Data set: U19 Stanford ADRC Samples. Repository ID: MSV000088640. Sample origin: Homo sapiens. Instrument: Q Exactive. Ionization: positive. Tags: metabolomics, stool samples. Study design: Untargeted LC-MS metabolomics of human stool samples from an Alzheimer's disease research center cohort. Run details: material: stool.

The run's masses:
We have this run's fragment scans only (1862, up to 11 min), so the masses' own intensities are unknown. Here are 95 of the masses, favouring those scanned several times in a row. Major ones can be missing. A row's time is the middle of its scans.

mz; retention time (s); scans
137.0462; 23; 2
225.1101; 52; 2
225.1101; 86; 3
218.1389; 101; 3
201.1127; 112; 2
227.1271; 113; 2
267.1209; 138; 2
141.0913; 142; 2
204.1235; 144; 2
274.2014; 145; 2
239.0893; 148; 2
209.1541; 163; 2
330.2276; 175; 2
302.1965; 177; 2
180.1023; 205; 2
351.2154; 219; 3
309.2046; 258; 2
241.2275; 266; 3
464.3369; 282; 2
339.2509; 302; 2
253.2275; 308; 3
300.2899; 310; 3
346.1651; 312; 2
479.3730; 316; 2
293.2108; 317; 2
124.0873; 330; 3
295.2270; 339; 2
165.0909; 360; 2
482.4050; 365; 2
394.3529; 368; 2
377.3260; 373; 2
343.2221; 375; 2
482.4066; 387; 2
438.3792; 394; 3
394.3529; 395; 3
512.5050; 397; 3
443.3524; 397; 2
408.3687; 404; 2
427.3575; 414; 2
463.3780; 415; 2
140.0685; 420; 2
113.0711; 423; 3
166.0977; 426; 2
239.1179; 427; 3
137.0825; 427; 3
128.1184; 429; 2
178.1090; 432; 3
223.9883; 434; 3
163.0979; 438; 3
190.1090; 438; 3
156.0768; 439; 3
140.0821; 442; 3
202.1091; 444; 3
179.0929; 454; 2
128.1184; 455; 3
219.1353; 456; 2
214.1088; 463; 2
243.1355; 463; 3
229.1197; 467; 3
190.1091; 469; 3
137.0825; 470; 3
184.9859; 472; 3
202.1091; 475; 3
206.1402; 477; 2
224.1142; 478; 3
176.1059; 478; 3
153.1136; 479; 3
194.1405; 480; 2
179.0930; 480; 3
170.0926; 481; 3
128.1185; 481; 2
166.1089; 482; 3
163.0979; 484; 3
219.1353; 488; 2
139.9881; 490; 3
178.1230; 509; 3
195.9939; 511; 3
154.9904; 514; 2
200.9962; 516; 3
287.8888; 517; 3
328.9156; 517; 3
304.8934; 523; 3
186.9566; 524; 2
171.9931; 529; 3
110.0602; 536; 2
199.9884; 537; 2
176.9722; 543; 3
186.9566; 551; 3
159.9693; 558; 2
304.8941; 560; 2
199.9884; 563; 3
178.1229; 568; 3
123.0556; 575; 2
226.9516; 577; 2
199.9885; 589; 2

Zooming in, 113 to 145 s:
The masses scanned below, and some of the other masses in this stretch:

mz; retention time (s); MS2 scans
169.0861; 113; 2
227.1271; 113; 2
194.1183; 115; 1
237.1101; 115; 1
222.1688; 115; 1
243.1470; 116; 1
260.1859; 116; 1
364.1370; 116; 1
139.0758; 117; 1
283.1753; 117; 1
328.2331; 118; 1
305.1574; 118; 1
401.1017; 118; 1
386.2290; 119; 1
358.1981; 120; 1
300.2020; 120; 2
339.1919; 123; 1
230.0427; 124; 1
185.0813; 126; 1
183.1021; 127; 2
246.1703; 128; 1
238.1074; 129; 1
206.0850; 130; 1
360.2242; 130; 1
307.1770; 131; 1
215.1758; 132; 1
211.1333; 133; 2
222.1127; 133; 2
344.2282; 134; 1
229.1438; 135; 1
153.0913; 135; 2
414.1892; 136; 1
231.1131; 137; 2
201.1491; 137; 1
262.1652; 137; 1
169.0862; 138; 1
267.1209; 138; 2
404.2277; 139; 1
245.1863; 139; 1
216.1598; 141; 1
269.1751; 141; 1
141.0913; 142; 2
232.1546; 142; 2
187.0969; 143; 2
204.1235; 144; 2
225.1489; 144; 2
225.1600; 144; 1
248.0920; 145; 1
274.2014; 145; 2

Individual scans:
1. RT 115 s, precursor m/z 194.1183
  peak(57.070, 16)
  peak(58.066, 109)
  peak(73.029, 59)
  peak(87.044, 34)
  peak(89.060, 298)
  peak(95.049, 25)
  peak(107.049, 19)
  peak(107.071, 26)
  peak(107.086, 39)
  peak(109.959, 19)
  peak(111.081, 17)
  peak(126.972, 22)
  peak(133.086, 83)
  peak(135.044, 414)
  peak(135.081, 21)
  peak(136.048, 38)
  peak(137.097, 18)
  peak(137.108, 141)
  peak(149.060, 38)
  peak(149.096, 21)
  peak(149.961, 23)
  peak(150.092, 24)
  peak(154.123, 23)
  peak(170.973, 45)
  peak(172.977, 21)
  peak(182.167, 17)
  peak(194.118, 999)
Tentative composition C11H16NO2+.
Structure candidates for C11H16NO2 [M]+, most likely first: (3-carboxyphenyl)methyl-trimethylazanium, C[N+](C)(C)Cc1cccc(C(=O)O)c1 0.30; (4-carboxyphenyl)methyl-trimethylazanium, C[N+](C)(C)Cc1ccc(C(=O)O)cc1 0.05; not listed 0.65
Assigned peaks: m/z 58.066 C3H8N+; m/z 73.029 C3H5O2+; m/z 87.044 C4H7O2+; m/z 95.049 C6H7O+ (C5H9NO lost); m/z 107.049 C7H7O+ (C4H9NO lost); m/z 107.086 C8H11+ (C3H5NO2 lost); m/z 111.081 C7H11O+ (C4H5NO lost); m/z 135.044 C8H7O2+ (C3H9N lost); m/z 135.081 C9H11O+ (C2H5NO lost); m/z 137.097 C9H13O+ (C2H3NO lost); m/z 149.060 C9H9O2+ (C2H7N lost); m/z 149.096 C10H13O+ (CH3NO lost); m/z 150.092 C9H12NO+ (C2H4O lost); m/z 194.118 C11H16NO2+ precursor

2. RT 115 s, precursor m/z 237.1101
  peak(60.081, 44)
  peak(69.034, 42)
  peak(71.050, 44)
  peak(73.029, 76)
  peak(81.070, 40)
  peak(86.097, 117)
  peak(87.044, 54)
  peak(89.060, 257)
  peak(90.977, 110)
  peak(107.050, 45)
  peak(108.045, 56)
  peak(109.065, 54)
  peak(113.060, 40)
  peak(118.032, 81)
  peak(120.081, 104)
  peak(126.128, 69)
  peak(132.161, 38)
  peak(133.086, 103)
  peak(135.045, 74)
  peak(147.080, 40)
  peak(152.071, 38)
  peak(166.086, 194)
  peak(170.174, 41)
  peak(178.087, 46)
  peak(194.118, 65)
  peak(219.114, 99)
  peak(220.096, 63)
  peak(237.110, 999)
Fragments with one fitting formula: 133.086 C6H13O3+, 120.081 C8H10N+, 113.060 C6H9O2+, 109.065 C7H9O+, 89.060 C4H9O2+, 87.044 C4H7O2+, 86.097 C5H12N+, 81.070 C6H9+, 73.029 C3H5O2+, 71.050 C4H7O+, 69.034 C4H5O+, 60.081 C3H10N+.

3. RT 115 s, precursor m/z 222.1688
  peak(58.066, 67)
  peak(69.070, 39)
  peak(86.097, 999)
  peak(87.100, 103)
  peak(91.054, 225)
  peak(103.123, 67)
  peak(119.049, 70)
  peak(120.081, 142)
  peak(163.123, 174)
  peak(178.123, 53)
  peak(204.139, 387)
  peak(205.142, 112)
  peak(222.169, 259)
Likely formula C13H20N2O ([M+H]+, ion C13H21N2O+). Likely class: Benzene and substituted derivatives. The selected precursor is its M+1 isotope peak.

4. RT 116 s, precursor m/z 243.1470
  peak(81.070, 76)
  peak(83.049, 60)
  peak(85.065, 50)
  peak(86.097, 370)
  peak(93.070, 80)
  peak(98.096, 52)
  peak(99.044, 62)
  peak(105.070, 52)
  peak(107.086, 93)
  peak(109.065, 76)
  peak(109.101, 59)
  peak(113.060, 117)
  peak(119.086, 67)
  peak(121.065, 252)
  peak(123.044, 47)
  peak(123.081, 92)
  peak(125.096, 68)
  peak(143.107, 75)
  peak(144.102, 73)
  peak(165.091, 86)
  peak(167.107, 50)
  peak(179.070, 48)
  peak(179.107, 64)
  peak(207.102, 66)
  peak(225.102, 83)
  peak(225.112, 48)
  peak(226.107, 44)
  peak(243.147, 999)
Likely formula C13H20N2O ([M+Na]+, ion C13H20N2NaO+). Likely class: Benzene and substituted derivatives. Another ion of the same compound would help confirm this.
Assigned peaks: m/z 81.070 C6H9+; m/z 83.049 C5H7O+; m/z 85.065 C5H9O+; m/z 86.097 C5H12N+; m/z 93.070 C7H9+; m/z 98.096 C6H12N+; m/z 105.070 C8H9+; m/z 107.086 C8H11+; m/z 109.065 C7H9O+; m/z 109.101 C8H13+; m/z 119.086 C9H11+; m/z 121.065 C8H9O+; m/z 123.081 C8H11O+; m/z 125.096 C8H13O+; m/z 243.147 C13H20N2NaO+ precursor

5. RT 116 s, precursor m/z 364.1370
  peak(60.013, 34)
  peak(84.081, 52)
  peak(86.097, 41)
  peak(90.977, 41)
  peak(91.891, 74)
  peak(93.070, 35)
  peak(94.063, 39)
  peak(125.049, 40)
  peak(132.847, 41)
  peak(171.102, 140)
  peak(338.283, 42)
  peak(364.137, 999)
Tentative composition C16H23NNaO7+. Another ion of the same compound would help confirm this.
Assigned peaks: m/z 84.081 C5H10N+; m/z 86.097 C5H12N+; m/z 93.070 C7H9+; m/z 94.063 C4H9NNa+; m/z 171.102 C9H15O3+; m/z 364.137 C16H23NNaO7+ precursor

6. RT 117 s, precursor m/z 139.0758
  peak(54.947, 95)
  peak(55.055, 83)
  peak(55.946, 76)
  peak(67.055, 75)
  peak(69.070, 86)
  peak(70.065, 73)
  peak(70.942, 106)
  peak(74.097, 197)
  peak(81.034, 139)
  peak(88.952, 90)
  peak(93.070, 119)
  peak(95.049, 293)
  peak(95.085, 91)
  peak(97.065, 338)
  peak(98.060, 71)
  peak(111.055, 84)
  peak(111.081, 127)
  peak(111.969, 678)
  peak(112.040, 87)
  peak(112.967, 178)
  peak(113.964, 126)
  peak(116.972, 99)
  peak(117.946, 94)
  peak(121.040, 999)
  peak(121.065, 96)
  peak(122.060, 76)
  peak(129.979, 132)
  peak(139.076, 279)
Tentative composition C8H11O2+. This spectrum alone may not be enough to confirm it. Much of the strong signal is not assigned to this ion.

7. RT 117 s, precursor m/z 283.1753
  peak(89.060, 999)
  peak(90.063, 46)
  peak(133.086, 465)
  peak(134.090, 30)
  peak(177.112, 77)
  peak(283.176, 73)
[M+H]+, C12H26O7, OCCOCCOCCOCCOCCOCCO, Hexaethylene glycol [level 2]. Class: Organic oxygen compounds / Organooxygen compounds.
Assigned peaks: m/z 89.060 C4H9O2+; m/z 133.086 C6H13O3+; m/z 177.112 C8H17O4+; m/z 283.176 C12H27O7+ precursor

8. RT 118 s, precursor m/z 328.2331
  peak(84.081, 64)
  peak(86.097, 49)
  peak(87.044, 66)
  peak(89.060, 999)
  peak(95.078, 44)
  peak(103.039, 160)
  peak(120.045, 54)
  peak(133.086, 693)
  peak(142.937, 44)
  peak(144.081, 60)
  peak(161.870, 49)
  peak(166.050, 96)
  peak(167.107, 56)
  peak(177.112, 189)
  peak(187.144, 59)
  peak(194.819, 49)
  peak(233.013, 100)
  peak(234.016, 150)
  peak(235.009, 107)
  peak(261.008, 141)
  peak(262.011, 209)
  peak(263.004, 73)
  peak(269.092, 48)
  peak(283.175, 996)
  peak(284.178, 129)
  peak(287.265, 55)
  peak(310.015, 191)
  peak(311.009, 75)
Tentatively CCOCCOCCOCCOCCOCCOCCO (C14H30O7, [M+NH4]+). Likely class: Organooxygen compounds.
Structure candidates for C14H30O7 [M+NH4]+, most likely first: CCOCCOCCOCCOCCOCCOCCO 0.57; not listed 0.43
Assigned peaks: m/z 87.044 C4H7O2+; m/z 89.060 C4H9O2+; m/z 103.039 C4H7O3+; m/z 133.086 C6H13O3+; m/z 167.107 C10H15O2+; m/z 177.112 C8H17O4+; m/z 283.175 C12H27O7+ (C2H7N lost)

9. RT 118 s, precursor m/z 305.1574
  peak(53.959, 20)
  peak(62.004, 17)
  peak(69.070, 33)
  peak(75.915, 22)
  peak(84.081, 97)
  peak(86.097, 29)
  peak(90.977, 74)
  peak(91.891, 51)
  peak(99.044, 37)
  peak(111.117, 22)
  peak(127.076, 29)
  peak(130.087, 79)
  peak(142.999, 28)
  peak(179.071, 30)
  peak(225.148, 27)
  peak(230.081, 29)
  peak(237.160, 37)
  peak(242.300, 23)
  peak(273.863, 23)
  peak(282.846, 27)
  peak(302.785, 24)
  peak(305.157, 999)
Elutes with scan 7, and the two masses fit one molecule, C12H26O7, as [M+H]+ there and [M+Na]+ here. From this scan alone: Fragments with one fitting formula: 130.087 C6H12NO2+, 127.076 C7H11O2+, 111.117 C8H15+, 99.044 C5H7O2+, 86.097 C5H12N+, 84.081 C5H10N+, 69.070 C5H9+.

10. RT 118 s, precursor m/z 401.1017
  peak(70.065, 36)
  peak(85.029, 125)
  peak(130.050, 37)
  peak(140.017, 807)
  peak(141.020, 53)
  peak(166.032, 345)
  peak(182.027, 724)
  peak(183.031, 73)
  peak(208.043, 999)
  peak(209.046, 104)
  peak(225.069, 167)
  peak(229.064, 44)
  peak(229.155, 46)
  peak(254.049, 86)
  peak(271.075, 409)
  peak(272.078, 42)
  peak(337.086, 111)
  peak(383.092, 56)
Likely formula C16H20N2O8S ([M+H]+, ion C16H21N2O8S+). Likely class: Carboxylic acids and derivatives.
Assigned peaks: m/z 85.029 C4H5O2+; m/z 140.017 C6H6NOS+; m/z 166.032 C8H8NOS+; m/z 182.027 C8H8NO2S+; m/z 208.043 C10H10NO2S+; m/z 225.069 C10H13N2O2S+; m/z 229.064 C9H13N2O3S+; m/z 254.049 C11H12NO4S+; m/z 271.075 C11H15N2O4S+; m/z 337.086 C15H17N2O5S+ (CH2O2 + H2O lost); m/z 383.092 C16H19N2O7S+ (H2O lost)

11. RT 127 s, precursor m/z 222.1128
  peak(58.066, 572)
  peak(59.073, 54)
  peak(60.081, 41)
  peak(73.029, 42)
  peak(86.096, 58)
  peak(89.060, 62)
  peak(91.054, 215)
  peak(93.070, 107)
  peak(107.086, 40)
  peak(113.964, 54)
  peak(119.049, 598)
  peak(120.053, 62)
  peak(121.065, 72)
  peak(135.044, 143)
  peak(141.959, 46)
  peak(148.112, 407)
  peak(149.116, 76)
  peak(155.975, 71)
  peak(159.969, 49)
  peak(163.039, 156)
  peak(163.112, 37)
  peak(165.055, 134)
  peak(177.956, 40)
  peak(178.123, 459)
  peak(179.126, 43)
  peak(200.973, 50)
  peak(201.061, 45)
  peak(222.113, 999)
The ion is C12H16NO3+.
Assigned peaks: m/z 58.066 C3H8N+; m/z 60.081 C3H10N+; m/z 73.029 C3H5O2+; m/z 86.096 C5H12N+; m/z 91.054 C7H7+; m/z 93.070 C7H9+; m/z 107.086 C8H11+; m/z 119.049 C8H7O+; m/z 121.065 C8H9O+; m/z 135.044 C8H7O2+ (C4H9NO lost); m/z 148.112 C10H14N+ (C2H2O3 lost); m/z 163.039 C9H7O3+ (C3H9N lost); m/z 163.112 C11H15O+ (CHNO2 lost); m/z 165.055 C9H9O3+ (C3H7N lost); m/z 178.123 C11H16NO+ (CO2 lost); m/z 222.113 C12H16NO3+ precursor

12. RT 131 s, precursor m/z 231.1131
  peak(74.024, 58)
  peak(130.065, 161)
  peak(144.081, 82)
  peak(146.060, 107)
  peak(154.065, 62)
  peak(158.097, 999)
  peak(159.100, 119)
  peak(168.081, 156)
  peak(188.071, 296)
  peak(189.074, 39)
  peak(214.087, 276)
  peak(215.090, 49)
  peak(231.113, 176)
Neutral formula C13H14N2O2 ([M+H]+); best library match Tetrahydroharman-3-carboxylic acid, SMILES CC1NC(C(=O)O)Cc2c1[nH]c1ccccc21.
Assigned peaks: m/z 74.024 C2H4NO2+; m/z 130.065 C9H8N+ indolylmethyl (quinolinium); m/z 144.081 C10H10N+ (C3H5NO2 lost); m/z 146.060 C9H8NO+ (C4H7NO lost); m/z 154.065 C11H8N+ (C2H7NO2 lost); m/z 158.097 C11H12N+ (C2H3NO2 lost); m/z 168.081 C12H10N+ (CH5NO2 lost); m/z 188.071 C11H10NO2+ (C2H5N lost); m/z 214.087 C13H12NO2+ (NH3 lost); m/z 231.113 C13H15N2O2+ precursor

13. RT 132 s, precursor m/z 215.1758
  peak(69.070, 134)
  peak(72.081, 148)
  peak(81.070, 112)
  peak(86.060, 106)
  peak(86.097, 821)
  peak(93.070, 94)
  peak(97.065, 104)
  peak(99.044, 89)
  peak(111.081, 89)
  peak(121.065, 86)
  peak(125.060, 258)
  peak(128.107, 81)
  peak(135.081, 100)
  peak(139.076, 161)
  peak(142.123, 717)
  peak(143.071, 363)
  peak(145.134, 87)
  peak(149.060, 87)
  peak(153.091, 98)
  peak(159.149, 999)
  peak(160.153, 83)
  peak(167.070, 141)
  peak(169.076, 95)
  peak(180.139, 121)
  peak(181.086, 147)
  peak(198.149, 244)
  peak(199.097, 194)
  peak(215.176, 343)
Likely formula C11H22N2O2 ([M+H]+, ion C11H23N2O2+). Likely class: Carboxylic acids and derivatives.
Structure candidates for C11H22N2O2 [M+H]+, most likely first: N-[5-(propanoylamino)pentyl]propanamide, CCC(=O)NCCCCCNC(=O)CC 0.48; not listed 0.52
Assigned peaks: m/z 69.070 C5H9+; m/z 72.081 C4H10N+; m/z 81.070 C6H9+; m/z 86.060 C4H8NO+; m/z 86.097 C5H12N+; m/z 93.070 C7H9+; m/z 97.065 C6H9O+; m/z 99.044 C5H7O2+; m/z 111.081 C7H11O+; m/z 128.107 C7H14NO+ (C4H9NO lost); m/z 142.123 C8H16NO+ (C3H7NO lost); m/z 145.134 C7H17N2O+ (C4H6O lost); m/z 159.149 C8H19N2O+ (C3H4O lost); m/z 180.139 C11H18NO+ (H2O + NH3 lost); m/z 198.149 C11H20NO2+ (NH3 lost); m/z 215.176 C11H23N2O2+ precursor

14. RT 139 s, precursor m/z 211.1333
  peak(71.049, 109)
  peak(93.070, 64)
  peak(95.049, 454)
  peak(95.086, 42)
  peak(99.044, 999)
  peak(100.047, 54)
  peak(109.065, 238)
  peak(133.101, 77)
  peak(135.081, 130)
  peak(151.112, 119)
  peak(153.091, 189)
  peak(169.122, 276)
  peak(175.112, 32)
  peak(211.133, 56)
The ion is C12H19O3+.
Assigned peaks: m/z 71.049 C4H7O+; m/z 93.070 C7H9+; m/z 95.049 C6H7O+; m/z 95.086 C7H11+; m/z 99.044 C5H7O2+; m/z 109.065 C7H9O+; m/z 133.101 C10H13+ (C2H6O3 lost); m/z 135.081 C9H11O+ (C3H8O2 lost); m/z 151.112 C10H15O+ (C2H4O2 lost); m/z 153.091 C9H13O2+ (C3H6O lost); m/z 169.122 C10H17O2+ (C2H2O lost); m/z 211.133 C12H19O3+ precursor

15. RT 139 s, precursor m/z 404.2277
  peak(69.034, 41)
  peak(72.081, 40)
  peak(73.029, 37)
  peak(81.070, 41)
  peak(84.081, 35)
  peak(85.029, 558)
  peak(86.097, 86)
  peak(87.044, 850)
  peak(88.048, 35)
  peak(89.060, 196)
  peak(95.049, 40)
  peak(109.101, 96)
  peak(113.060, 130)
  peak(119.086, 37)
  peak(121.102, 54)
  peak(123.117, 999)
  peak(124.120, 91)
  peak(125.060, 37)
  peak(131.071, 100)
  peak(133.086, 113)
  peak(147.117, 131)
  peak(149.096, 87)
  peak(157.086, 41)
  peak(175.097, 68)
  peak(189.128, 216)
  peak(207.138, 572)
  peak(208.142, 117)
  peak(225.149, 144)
Likely formula C19H30O8 ([M+NH4]+, ion C19H34NO8+).
Structure candidates for C19H30O8 [M+NH4]+, most likely first: CC(=O)C=C(O)C1=C(C)CC(OC2OC(CO)C(O)C(O)C2O)CC1(C)C 0.23; CC(=O)C=CC12OC1(C)CC(OC1OC(CO)C(O)C(O)C1O)CC2(C)C 0.08; Sonchuionoside C, CC(=O)C=CC1=C(C)C(O)C(OC2OC(CO)C(O)C(O)C2O)CC1(C)C 0.06; Citroside A, CC(=O)C=C=C1C(C)(C)CC(O)CC1(C)OC1OC(CO)C(O)C(O)C1O 0.04; not listed 0.59
Assigned peaks: m/z 69.034 C4H5O+; m/z 81.070 C6H9+; m/z 85.029 C4H5O2+; m/z 87.044 C4H7O2+; m/z 89.060 C4H9O2+; m/z 95.049 C6H7O+; m/z 109.101 C8H13+; m/z 113.060 C6H9O2+; m/z 121.102 C9H13+; m/z 123.117 C9H15+; m/z 131.071 C6H11O3+; m/z 133.086 C6H13O3+; m/z 147.117 C11H15+; m/z 149.096 C10H13O+; m/z 157.086 C8H13O3+; m/z 175.097 C8H15O4+; m/z 189.128 C13H17O+; m/z 207.138 C13H19O2+; m/z 225.149 C13H21O3+

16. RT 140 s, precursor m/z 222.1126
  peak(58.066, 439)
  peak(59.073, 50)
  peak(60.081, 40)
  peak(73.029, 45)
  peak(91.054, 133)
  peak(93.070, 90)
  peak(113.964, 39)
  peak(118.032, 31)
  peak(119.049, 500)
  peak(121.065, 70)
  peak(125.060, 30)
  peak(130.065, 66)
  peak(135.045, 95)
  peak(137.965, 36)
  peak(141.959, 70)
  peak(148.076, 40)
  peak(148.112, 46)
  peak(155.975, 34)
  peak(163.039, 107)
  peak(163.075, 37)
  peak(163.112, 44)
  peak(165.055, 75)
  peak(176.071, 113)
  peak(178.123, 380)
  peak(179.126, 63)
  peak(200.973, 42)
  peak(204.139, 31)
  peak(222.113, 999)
The ion is C12H16NO3+.
Assigned peaks: m/z 58.066 C3H8N+; m/z 60.081 C3H10N+; m/z 73.029 C3H5O2+; m/z 91.054 C7H7+; m/z 93.070 C7H9+; m/z 119.049 C8H7O+; m/z 121.065 C8H9O+; m/z 125.060 C7H9O2+ (C5H7NO lost); m/z 130.065 C9H8N+ (C3H8O3 lost); m/z 135.045 C8H7O2+ (C4H9NO lost); m/z 148.076 C9H10NO+ (C3H6O2 lost); m/z 148.112 C10H14N+ (C2H2O3 lost); m/z 163.039 C9H7O3+ (C3H9N lost); m/z 163.075 C10H11O2+ (C2H5NO lost); m/z 163.112 C11H15O+ (CHNO2 lost); m/z 165.055 C9H9O3+ (C3H7N lost); m/z 176.071 C10H10NO2+ (C2H6O lost); m/z 178.123 C11H16NO+ (CO2 lost); m/z 222.113 C12H16NO3+ precursor

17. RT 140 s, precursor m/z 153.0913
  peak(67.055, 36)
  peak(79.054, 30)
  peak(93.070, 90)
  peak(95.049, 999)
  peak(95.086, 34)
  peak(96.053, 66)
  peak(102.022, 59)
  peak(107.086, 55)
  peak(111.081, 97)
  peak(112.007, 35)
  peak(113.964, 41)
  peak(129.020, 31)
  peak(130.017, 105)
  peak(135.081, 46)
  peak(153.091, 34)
Likely formula C9H12O2 ([M+H]+, ion C9H13O2+).
Assigned peaks: m/z 93.070 C7H9+ (C2H4O2 lost); m/z 95.049 C6H7O+ (C3H6O lost); m/z 107.086 C8H11+ (CH2O2 lost); m/z 111.081 C7H11O+ (C2H2O lost); m/z 135.081 C9H11O+ (H2O lost); m/z 153.091 C9H13O2+ precursor

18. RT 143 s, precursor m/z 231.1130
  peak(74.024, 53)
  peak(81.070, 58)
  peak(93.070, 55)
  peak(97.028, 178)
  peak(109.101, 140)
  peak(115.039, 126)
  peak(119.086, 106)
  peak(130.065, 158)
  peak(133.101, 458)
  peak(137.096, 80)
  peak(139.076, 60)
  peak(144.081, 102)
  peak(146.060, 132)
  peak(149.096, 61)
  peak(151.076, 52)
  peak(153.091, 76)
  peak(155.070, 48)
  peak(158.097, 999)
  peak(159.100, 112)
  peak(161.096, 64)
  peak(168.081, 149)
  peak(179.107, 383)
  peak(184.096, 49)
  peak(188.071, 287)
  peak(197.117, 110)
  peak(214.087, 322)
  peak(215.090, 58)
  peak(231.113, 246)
The ion is C13H15N2O2+. Likely class: Harmala alkaloids.
Assigned peaks: m/z 74.024 C2H4NO2+; m/z 81.070 C6H9+; m/z 93.070 C7H9+; m/z 97.028 C5H5O2+; m/z 119.086 C9H11+; m/z 130.065 C9H8N+; m/z 133.101 C10H13+ (C3H2N2O2 lost); m/z 137.096 C9H13O+ (C4H2N2O lost); m/z 139.076 C8H11O2+ (C5H4N2 lost); m/z 144.081 C10H10N+ (C3H5NO2 lost); m/z 146.060 C9H8NO+ (C4H7NO lost); m/z 149.096 C10H13O+ (C3H2N2O lost); m/z 151.076 C9H11O2+ (C4H4N2 lost); m/z 153.091 C9H13O2+ (C4H2N2 lost); m/z 158.097 C11H12N+ (C2H3NO2 lost); m/z 161.096 C11H13O+ (C2H2N2O lost); m/z 168.081 C12H10N+ (CH5NO2 lost); m/z 188.071 C11H10NO2+ (C2H5N lost); m/z 214.087 C13H12NO2+ (NH3 lost); m/z 231.113 C13H15N2O2+ precursor

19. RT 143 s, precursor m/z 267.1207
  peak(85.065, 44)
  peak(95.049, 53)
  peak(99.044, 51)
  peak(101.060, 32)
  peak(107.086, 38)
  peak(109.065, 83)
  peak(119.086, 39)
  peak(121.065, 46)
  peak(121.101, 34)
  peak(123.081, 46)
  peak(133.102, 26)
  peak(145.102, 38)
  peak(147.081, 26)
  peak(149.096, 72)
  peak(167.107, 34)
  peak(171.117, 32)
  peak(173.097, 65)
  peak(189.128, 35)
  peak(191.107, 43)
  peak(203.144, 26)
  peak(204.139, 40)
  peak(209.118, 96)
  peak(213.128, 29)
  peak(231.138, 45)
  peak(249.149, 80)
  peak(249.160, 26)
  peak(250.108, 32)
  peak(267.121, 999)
Likely formula C12H20O5 ([M+Na]+, ion C12H20NaO5+). This scan alone may not settle the call.
Assigned peaks: m/z 85.065 C5H9O+; m/z 95.049 C6H7O+; m/z 99.044 C5H7O2+; m/z 101.060 C5H9O2+; m/z 107.086 C8H11+; m/z 109.065 C7H9O+; m/z 119.086 C9H11+; m/z 121.065 C8H9O+; m/z 121.101 C9H13+; m/z 123.081 C8H11O+; m/z 133.102 C10H13+; m/z 145.102 C11H13+; m/z 147.081 C10H11O+; m/z 149.096 C10H13O+; m/z 167.107 C10H15O2+; m/z 173.097 C12H13O+; m/z 191.107 C12H15O2+; m/z 209.118 C12H17O3+; m/z 267.121 C12H20NaO5+ precursor

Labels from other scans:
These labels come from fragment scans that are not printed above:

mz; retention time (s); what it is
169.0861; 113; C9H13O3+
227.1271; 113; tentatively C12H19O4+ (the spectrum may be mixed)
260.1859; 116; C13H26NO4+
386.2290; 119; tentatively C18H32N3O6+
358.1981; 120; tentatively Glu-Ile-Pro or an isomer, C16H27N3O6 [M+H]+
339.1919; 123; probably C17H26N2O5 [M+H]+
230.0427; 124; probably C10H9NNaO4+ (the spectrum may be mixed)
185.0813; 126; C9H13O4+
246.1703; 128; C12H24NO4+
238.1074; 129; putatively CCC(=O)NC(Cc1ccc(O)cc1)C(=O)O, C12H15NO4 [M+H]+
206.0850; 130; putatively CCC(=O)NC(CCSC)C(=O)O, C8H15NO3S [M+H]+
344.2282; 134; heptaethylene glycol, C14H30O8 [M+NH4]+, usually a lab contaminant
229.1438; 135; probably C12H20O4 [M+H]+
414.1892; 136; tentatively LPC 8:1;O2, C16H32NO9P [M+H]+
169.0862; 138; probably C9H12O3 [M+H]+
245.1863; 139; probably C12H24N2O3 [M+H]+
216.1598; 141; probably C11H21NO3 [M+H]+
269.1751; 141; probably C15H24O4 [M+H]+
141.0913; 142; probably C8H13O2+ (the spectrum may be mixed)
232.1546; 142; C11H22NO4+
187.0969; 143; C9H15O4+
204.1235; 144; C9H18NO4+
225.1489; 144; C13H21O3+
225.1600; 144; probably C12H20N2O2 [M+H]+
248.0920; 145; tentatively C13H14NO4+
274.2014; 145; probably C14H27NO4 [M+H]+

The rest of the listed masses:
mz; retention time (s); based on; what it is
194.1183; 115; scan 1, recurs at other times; tentatively C11H16NO2+ (perhaps background, or a peak's tail)
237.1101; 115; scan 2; not assigned
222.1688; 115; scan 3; perhaps an isotope peak of C13H21N2O+
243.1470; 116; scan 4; probably C13H20N2O [M+Na]+
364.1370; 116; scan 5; tentatively C16H23NNaO7+
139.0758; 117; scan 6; tentatively C8H11O2+ (the spectrum may be mixed)
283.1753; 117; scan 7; putatively Hexaethylene glycol, C12H26O7 [M+H]+, usually a lab contaminant
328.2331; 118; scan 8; tentatively CCOCCOCCOCCOCCOCCOCCO, C14H30O7 [M+NH4]+, usually a lab contaminant
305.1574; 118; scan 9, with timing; probably [M+Na]+ of the molecule that gives 283.1753 (putatively Hexaethylene glycol), usually a lab contaminant
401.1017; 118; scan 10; probably C16H20N2O8S [M+H]+
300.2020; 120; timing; probably [M+NH4]+ of the molecule that gives 283.1753 (putatively Hexaethylene glycol), usually a lab contaminant
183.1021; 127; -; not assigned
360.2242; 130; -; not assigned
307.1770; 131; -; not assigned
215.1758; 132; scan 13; probably C11H22N2O2 [M+H]+
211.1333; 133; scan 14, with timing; probably [M+H-H2O]+ of the molecule that gives 229.1438 (C12H20O4)
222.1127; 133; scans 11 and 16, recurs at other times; C12H16NO3+ (perhaps background, or a peak's tail)
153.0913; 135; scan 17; probably C9H12O2 [M+H]+
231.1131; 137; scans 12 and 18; putatively Tetrahydroharman-3-carboxylic acid, C13H14N2O2 [M+H]+
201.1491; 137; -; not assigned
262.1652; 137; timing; probably [M+NH4]+ of the molecule that gives 267.1209 (C12H20O5)
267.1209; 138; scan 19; probably C12H20O5 [M+Na]+
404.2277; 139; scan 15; probably C19H30O8 [M+NH4]+

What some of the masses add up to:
- At 117 s, 3 masses probably come from one molecule, putatively Hexaethylene glycol (C12H26O7), usually a lab contaminant: 283.1753 [M+H]+, 305.1574 [M+Na]+ and 300.2020 [M+NH4]+.
- At 135 s, 2 masses probably come from one molecule, C12H20O4: 229.1438 [M+H]+ and 211.1333 [M+H-H2O]+.
- At 138 s, 2 masses probably come from one molecule, C12H20O5: 267.1209 [M+Na]+ and 262.1652 [M+NH4]+.